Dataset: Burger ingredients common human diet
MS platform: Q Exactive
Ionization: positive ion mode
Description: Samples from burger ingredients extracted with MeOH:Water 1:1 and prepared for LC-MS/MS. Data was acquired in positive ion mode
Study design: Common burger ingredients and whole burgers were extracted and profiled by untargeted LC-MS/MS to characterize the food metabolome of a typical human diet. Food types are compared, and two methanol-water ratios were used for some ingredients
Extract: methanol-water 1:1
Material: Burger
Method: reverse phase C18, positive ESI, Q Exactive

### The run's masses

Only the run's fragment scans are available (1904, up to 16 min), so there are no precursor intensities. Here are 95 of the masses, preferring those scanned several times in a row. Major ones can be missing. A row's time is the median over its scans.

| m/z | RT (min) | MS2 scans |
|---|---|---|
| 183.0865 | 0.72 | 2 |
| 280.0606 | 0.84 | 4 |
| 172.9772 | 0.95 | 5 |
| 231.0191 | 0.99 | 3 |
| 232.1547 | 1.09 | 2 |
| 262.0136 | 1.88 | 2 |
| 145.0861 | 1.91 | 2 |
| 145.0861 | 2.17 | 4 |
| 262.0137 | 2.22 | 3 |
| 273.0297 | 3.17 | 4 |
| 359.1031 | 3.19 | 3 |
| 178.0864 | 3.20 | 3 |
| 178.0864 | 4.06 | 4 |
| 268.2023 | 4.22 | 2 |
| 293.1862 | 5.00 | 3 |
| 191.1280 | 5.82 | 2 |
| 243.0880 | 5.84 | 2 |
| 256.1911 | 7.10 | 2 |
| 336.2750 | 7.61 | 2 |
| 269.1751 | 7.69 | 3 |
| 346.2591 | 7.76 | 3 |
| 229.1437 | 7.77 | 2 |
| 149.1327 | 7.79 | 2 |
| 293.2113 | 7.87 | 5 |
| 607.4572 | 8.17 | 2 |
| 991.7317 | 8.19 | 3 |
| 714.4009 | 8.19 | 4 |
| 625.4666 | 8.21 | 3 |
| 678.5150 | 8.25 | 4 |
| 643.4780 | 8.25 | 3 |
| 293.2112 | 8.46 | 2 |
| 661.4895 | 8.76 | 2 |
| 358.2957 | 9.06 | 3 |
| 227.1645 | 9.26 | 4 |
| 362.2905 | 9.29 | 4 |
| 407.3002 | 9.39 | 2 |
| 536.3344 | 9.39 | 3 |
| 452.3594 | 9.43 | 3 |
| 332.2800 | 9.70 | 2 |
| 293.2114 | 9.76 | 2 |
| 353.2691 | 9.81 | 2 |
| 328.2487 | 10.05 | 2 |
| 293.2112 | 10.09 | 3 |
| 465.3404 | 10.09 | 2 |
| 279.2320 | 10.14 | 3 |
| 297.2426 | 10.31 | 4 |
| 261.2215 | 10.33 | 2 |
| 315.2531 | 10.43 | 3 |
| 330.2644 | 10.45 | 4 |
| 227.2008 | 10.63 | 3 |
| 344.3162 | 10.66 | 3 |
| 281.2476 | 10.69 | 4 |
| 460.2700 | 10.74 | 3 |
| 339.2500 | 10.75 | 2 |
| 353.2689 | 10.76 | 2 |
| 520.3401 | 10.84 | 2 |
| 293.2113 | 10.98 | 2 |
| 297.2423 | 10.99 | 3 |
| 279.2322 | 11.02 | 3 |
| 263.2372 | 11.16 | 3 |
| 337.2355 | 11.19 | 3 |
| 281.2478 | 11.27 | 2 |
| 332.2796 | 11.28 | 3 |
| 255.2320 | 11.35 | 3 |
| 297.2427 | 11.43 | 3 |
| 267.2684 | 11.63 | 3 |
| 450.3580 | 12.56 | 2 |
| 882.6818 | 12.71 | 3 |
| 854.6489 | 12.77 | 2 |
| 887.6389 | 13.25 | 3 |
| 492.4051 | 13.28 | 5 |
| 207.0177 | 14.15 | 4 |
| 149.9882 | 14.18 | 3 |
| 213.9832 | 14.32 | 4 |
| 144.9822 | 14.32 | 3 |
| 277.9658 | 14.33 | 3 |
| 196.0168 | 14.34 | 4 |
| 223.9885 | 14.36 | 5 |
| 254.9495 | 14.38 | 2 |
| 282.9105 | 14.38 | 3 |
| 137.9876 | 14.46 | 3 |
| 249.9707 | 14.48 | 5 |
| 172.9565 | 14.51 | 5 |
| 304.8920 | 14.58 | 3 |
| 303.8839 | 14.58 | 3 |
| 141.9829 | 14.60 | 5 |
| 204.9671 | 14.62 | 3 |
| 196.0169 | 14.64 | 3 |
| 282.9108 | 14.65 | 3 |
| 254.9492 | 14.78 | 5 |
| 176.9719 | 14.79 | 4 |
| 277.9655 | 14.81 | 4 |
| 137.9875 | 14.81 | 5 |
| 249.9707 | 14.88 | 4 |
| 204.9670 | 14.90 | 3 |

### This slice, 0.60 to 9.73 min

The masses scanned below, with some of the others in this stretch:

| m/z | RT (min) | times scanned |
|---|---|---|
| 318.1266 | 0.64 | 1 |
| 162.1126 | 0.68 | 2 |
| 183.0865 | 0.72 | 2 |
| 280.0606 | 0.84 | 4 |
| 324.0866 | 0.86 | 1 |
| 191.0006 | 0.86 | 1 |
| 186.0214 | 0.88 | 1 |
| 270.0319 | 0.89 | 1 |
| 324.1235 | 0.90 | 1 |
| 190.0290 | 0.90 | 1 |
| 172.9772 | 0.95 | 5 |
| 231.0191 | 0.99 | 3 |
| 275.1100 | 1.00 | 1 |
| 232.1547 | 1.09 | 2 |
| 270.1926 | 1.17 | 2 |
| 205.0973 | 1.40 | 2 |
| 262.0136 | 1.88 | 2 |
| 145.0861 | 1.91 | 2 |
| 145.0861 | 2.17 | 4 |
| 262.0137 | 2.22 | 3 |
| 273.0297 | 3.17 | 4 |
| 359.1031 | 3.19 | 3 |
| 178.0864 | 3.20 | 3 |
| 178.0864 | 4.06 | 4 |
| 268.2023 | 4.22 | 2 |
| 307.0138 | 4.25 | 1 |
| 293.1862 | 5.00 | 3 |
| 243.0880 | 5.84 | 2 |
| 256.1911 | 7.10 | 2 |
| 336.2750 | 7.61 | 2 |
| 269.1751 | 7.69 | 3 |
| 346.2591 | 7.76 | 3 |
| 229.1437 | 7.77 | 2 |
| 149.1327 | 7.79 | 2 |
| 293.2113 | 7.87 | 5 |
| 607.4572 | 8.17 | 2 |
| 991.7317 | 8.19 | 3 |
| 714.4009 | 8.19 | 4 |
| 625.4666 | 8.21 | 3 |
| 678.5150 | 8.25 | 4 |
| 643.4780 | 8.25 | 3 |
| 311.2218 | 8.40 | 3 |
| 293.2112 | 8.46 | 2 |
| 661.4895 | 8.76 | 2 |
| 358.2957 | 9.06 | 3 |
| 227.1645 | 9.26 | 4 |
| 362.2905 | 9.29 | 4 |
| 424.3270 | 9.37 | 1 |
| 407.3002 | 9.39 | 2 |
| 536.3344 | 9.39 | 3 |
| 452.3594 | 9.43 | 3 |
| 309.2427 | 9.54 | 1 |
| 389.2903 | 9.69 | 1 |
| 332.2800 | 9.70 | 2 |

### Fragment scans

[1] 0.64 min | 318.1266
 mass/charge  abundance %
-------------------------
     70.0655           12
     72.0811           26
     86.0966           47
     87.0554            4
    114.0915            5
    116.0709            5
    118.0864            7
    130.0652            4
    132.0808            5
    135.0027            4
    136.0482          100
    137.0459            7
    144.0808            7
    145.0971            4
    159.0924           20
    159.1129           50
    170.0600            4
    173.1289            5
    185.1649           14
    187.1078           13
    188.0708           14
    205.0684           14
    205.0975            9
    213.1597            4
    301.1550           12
By mass alone: 159.1129 C7H15N2O2+, 159.0924 C10H11N2+, 144.0808 C10H10N+, 132.0808 C9H10N+, 118.0864 C5H12NO2+, 116.0709 C5H10NO2+, 86.0966 C5H12N+, 72.0811 C4H10N+, 70.0655 C4H8N+.

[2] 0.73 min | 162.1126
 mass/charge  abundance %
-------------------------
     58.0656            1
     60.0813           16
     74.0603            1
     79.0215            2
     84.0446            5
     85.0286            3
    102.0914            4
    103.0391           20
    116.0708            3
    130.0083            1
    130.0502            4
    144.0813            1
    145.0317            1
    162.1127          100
Ion formula C7H16NO3+; adduct and structure open. Confidence 1.00.
Annotated peaks: 162.1127 C7H16NO3+ precursor; 116.0708 C5H10NO2+ loss of C2H6O; 103.0391 C4H7O3+ loss of C3H9N; 102.0914 C5H12NO+ loss of C2H4O2; 85.0286 C4H5O2+; 84.0446 C4H6NO+; 74.0603 C3H8NO+ loss of C4H8O2; 60.0813 C3H10N+; 58.0656 C3H8N+

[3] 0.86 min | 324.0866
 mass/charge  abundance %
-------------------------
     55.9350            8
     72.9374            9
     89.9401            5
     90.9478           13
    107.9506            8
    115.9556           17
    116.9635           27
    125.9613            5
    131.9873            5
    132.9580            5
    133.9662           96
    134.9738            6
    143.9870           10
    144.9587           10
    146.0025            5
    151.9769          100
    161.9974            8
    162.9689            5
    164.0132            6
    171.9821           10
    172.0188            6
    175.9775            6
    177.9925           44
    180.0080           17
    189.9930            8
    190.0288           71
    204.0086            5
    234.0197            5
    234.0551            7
Probably not a sample metabolite as such: iron adduct ion, FeC11H24O7+. Confidence 0.86.

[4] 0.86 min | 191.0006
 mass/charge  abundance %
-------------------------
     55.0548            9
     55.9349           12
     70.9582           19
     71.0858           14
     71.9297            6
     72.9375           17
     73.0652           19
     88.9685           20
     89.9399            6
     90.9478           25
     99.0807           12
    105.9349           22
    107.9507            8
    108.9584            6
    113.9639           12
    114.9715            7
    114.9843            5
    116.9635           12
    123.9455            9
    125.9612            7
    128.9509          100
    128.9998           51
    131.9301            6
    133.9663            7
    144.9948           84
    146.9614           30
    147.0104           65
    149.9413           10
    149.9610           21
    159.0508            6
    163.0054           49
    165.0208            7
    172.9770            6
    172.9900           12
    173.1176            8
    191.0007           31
Reads as inorganic or metal-containing ion. Confidence 0.80.

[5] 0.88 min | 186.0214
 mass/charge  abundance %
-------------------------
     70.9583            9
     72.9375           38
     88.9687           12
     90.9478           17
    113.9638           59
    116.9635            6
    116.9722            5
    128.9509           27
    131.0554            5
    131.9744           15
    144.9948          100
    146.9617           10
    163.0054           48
Reads as inorganic or metal-containing ion. Confidence 0.80.

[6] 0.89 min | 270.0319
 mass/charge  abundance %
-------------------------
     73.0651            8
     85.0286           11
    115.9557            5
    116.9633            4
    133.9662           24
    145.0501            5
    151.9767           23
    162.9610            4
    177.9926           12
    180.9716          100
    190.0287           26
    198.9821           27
Reads as inorganic or metal-containing ion. Confidence 0.80.

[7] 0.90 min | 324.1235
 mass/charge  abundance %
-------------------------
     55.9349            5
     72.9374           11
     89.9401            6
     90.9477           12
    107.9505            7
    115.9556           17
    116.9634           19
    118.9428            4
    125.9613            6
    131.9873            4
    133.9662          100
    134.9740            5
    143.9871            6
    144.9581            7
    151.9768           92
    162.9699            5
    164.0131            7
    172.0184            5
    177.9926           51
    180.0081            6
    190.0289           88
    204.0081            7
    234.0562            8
Probably not a sample metabolite as such: iron adduct ion, FeC12H28O6+. Confidence 0.88.

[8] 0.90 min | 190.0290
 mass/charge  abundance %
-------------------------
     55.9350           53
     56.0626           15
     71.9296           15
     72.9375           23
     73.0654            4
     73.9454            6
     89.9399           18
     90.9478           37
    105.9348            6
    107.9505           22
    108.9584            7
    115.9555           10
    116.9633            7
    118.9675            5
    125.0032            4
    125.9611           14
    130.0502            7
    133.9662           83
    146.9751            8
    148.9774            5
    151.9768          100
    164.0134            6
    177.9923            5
Reads as inorganic or metal-containing ion. Confidence 0.80.

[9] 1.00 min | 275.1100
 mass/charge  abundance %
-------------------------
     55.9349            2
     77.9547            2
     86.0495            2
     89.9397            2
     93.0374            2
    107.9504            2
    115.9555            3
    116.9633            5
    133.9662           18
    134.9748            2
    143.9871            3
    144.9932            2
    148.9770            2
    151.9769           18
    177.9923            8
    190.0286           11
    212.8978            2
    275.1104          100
Ion formula C10H20NaO7+; adduct and structure open. This ion alone may not settle the call.

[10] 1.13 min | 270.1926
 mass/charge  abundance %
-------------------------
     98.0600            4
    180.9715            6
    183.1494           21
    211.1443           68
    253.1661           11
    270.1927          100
C12H24N5O2+; most likely C12H23N5O2 as [M+H]+. No structure assigned. Confidence 0.95. Likely class: Carboxylic acids and derivatives.
Chance of each structure for C12H23N5O2 [M+H]+: cyclo(L-Leu-Arg), CC(C)CC1NC(=O)C(CCCNC(=N)N)NC1=O, p=44%; CCC(C)C1NC(=O)C(CCCNC(=N)N)NC1=O (in silico), p=7%; not listed, p=49%
Annotated peaks: 270.1927 C12H24N5O2+ precursor; 253.1661 C12H21N4O2+ loss of NH3; 211.1443 C11H19N2O2+ loss of CH5N3; 183.1494 C10H19N2O+ loss of C2H5N3O; 98.0600 C5H8NO+

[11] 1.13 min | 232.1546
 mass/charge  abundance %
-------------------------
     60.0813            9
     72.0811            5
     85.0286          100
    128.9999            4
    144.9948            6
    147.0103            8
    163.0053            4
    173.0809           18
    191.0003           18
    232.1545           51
CAR 4:0, C11H21NO4, [M+H]+; acylcarnitine by its class-specific fragments.
Annotated peaks: 232.1545 C11H22NO4+ precursor; 173.0809 C8H13O4+ loss of C3H9N; 85.0286 C4H5O2+; 72.0811 C4H10N+; 60.0813 C3H10N+

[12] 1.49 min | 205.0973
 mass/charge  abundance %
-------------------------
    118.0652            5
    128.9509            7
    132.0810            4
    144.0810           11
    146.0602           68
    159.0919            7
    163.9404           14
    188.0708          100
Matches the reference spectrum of Tryptophan. Formula C11H12N2O2, ion [M+H]+, structure NC(Cc1c[nH]c2ccccc12)C(=O)O. Could also be O=C(O)CNCc1c[nH]c2ccccc12. Class: Indoles and derivatives.
Annotated peaks: 188.0708 C11H10NO2+ loss of NH3; 159.0919 C10H11N2+ loss of CH2O2; 146.0602 C9H8NO+ loss of C2H5NO; 144.0810 C10H10N+ loss of CH3NO2; 132.0810 C9H10N+ loss of C2H3NO2; 118.0652 C8H8N+ loss of C3H5NO2

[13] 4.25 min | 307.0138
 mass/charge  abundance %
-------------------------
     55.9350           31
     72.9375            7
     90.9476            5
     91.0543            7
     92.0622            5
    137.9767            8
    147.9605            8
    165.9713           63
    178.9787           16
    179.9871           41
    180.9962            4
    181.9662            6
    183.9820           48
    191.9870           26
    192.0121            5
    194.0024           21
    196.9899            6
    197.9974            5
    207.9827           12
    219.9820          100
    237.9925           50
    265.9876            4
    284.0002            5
Reads as inorganic or metal-containing ion. Confidence 0.80.

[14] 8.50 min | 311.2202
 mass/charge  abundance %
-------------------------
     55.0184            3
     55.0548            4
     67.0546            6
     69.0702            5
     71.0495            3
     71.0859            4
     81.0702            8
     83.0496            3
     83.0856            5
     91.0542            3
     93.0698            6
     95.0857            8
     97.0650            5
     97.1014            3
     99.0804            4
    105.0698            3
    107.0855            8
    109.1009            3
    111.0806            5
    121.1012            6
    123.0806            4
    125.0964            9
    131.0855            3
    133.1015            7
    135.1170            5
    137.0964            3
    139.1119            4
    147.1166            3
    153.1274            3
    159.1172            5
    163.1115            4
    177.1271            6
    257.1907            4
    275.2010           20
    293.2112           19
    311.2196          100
By mass alone: 153.1274 C10H17O+, 147.1166 C11H15+, 139.1119 C9H15O+, 137.0964 C9H13O+, 135.1170 C10H15+, 133.1015 C10H13+, 125.0964 C8H13O+, 123.0806 C8H11O+, 121.1012 C9H13+, 111.0806 C7H11O+, 109.1009 C8H13+, 107.0855 C8H11+, 105.0698 C8H9+, 99.0804 C6H11O+, 97.1014 C7H13+, 97.0650 C6H9O+, 95.0857 C7H11+, 93.0698 C7H9+, 91.0542 C7H7+, 83.0856 C6H11+, 83.0496 C5H7O+, 81.0702 C6H9+, 71.0859 C5H11+, 71.0495 C4H7O+, 69.0702 C5H9+, 67.0546 C5H7+, 55.0548 C4H7+, 55.0184 C3H3O+.

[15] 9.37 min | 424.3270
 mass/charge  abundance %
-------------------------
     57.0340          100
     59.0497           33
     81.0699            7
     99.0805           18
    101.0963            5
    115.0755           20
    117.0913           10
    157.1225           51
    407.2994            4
[M+NH4]+ of C21H42O7; a weak lead is C=CCOCC(C)OCC(C)OCC(C)OCC(C)OCC(C)OCC(C)O or something close to it. Confidence 0.51.
Chance of each structure for C21H42O7 [M+NH4]+: C=CCOCC(C)OCC(C)OCC(C)OCC(C)OCC(C)OCC(C)O, p=47%; C=CCOC(C)COC(C)COC(C)COC(C)COC(C)COC(C)CO (in silico), p=3%; not listed, p=50%
Annotated peaks: 407.2994 C21H43O7+ loss of NH3; 157.1225 C9H17O2+; 117.0913 C6H13O2+; 115.0755 C6H11O2+; 101.0963 C6H13O+; 99.0805 C6H11O+; 81.0699 C6H9+; 59.0497 C3H7O+; 57.0340 C3H5O+

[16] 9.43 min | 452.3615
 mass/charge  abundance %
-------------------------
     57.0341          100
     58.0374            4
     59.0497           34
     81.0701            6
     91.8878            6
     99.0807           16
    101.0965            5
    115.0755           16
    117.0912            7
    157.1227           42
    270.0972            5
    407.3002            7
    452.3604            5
By mass alone: 157.1227 C9H17O2+, 117.0912 C6H13O2+, 115.0755 C6H11O2+, 99.0807 C6H11O+, 81.0701 C6H9+, 59.0497 C3H7O+, 57.0341 C3H5O+.

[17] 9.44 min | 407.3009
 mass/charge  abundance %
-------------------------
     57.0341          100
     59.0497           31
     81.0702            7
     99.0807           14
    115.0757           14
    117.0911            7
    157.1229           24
Comes out with scan 15, and the two masses fit one molecule, C21H42O7, as [M+NH4]+ there and [M+H]+ here. So this ion is probably C21H43O7+.
Annotated peaks: 157.1229 C9H17O2+; 117.0911 C6H13O2+; 115.0757 C6H11O2+; 99.0807 C6H11O+; 81.0702 C6H9+; 59.0497 C3H7O+; 57.0341 C3H5O+

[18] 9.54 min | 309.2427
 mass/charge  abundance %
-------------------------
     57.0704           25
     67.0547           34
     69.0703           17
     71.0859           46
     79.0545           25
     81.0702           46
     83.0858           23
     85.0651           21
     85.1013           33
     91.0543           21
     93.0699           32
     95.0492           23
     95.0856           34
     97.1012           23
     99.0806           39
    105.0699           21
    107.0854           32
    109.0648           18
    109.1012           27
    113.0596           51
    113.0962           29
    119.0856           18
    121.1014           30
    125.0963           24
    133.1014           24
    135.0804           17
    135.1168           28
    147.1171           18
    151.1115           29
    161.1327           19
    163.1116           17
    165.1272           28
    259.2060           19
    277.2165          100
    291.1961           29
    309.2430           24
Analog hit: FA 18:3;O | [M+H]+ | delta +14.0157 | +CH2. 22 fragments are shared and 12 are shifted. So [M+H]+ of C19H32O3. Treat the relationship as a lead only.
Annotated peaks: 309.2430 C19H33O3+ precursor; 277.2165 C18H29O2+ loss of CH4O; 165.1272 C11H17O+; 163.1116 C11H15O+; 161.1327 C12H17+; 151.1115 C10H15O+; 147.1171 C11H15+; 135.1168 C10H15+; 133.1014 C10H13+; 125.0963 C8H13O+; 121.1014 C9H13+; 119.0856 C9H11+; 113.0962 C7H13O+; 109.1012 C8H13+; 109.0648 C7H9O+; 107.0854 C8H11+; 105.0699 C8H9+; 99.0806 C6H11O+; 97.1012 C7H13+; 95.0856 C7H11+; 95.0492 C6H7O+; 93.0699 C7H9+; 91.0543 C7H7+; 85.1013 C6H13+; 85.0651 C5H9O+; 83.0858 C6H11+; 81.0702 C6H9+; 79.0545 C6H7+; 71.0859 C5H11+; 69.0703 C5H9+; 67.0547 C5H7+; 57.0704 C4H9+

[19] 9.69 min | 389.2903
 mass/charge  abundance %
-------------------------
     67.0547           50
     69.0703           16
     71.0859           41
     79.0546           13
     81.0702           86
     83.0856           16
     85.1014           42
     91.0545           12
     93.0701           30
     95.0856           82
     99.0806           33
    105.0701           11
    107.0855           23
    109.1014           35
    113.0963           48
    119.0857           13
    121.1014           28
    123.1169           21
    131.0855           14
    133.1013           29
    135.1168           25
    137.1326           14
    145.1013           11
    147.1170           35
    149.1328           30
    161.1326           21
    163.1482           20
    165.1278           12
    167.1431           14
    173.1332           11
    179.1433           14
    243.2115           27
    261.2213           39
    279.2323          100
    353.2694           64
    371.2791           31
C21H41O6+; most likely C21H40O6 as [M+H]+. No structure assigned. Confidence 0.99. Likely class: Fatty Acyls.
Annotated peaks: 371.2791 C21H39O5+ loss of H2O; 353.2694 C21H37O4+ loss of 2 H2O; 279.2323 C18H31O2+; 261.2213 C18H29O+; 243.2115 C18H27+; 179.1433 C12H19O+; 173.1332 C13H17+; 167.1431 C11H19O+; 165.1278 C11H17O+; 163.1482 C12H19+; 161.1326 C12H17+; 149.1328 C11H17+; 147.1170 C11H15+; 145.1013 C11H13+; 137.1326 C10H17+; 135.1168 C10H15+; 133.1013 C10H13+; 131.0855 C10H11+; 123.1169 C9H15+; 121.1014 C9H13+; 119.0857 C9H11+; 113.0963 C7H13O+; 109.1014 C8H13+; 107.0855 C8H11+; 105.0701 C8H9+; 99.0806 C6H11O+; 95.0856 C7H11+; 93.0701 C7H9+; 91.0545 C7H7+; 85.1014 C6H13+; 83.0856 C6H11+; 81.0702 C6H9+; 79.0546 C6H7+; 71.0859 C5H11+; 69.0703 C5H9+; 67.0547 C5H7+

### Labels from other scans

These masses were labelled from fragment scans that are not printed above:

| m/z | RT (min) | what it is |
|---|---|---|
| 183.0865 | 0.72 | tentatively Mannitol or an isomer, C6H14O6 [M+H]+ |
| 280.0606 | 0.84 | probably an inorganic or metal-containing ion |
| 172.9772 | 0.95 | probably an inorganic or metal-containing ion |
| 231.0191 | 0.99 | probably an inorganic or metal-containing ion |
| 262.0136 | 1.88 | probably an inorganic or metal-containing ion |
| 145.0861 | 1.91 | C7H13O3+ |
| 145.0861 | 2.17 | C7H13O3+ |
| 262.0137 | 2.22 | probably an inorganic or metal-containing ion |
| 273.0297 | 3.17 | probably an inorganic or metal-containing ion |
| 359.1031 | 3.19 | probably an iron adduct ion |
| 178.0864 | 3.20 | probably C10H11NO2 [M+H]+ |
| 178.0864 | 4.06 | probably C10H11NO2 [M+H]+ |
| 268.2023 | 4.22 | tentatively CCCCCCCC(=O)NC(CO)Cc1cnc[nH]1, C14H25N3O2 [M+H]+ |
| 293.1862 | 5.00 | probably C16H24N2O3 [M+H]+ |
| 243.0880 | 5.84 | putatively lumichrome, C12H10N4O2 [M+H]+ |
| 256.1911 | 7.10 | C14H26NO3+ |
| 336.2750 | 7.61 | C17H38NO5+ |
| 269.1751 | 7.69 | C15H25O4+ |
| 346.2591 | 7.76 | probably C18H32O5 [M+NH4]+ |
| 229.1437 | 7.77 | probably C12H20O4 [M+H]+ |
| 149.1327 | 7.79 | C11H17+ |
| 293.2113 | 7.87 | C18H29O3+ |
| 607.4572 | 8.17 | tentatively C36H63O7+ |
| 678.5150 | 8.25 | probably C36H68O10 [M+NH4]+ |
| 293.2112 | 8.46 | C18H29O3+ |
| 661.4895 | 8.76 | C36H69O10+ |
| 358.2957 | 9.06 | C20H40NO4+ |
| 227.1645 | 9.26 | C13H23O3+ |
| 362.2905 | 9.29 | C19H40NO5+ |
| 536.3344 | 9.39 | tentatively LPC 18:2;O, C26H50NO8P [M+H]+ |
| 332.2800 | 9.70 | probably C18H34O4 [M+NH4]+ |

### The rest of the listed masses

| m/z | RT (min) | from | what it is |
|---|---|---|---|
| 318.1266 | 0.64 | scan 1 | unlabelled |
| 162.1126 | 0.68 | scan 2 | C7H16NO3+ |
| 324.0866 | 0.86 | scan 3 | probably an iron adduct ion |
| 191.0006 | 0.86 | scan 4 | probably an inorganic or metal-containing ion |
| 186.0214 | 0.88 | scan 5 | probably an inorganic or metal-containing ion |
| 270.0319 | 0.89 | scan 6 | probably an inorganic or metal-containing ion |
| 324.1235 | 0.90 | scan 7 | probably an iron adduct ion |
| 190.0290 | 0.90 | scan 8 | probably an inorganic or metal-containing ion |
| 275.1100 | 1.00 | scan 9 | probably C10H20NaO7+ |
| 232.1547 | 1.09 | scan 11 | CAR 4:0, C11H21NO4 [M+H]+ |
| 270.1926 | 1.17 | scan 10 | probably C12H23N5O2 [M+H]+ |
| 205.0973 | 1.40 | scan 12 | putatively Tryptophan or an isomer, C11H12N2O2 [M+H]+ |
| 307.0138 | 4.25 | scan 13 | probably an inorganic or metal-containing ion |
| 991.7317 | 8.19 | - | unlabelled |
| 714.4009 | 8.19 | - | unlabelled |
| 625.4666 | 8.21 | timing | probably [M+H-2H2O]+ of the molecule that gives 678.5150 (C36H68O10) |
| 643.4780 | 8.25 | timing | probably [M+H-H2O]+ of the molecule that gives 678.5150 (C36H68O10) |
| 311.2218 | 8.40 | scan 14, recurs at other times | unlabelled (perhaps background, or a peak's tail) |
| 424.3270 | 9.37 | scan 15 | tentatively C=CCOCC(C)OCC(C)OCC(C)OCC(C)OCC(C)OCC(C)O or an isomer, C21H42O7 [M+NH4]+, usually a lab contaminant |
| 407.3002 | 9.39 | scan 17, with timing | probably [M+H]+ of the molecule that gives 424.3270 (tentatively C=CCOCC(C)OCC(C)OCC(C)OCC(C)OCC(C)OCC(C)O or an isomer), usually a lab contaminant |
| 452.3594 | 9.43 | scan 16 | unlabelled |
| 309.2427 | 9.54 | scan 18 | probably C19H32O3 [M+H]+ |
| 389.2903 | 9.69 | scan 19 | probably C21H40O6 [M+H]+ |

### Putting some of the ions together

- At 8.25 min, 3 masses probably come from one molecule, C36H68O10: 678.5150 [M+NH4]+, 643.4780 [M+H-H2O]+ and 625.4666 [M+H-2H2O]+.
- At 9.37 min, 2 masses probably come from one molecule, tentatively C=CCOCC(C)OCC(C)OCC(C)OCC(C)OCC(C)OCC(C)O or an isomer (C21H42O7), usually a lab contaminant: 424.3270 [M+NH4]+ and 407.3002 [M+H]+.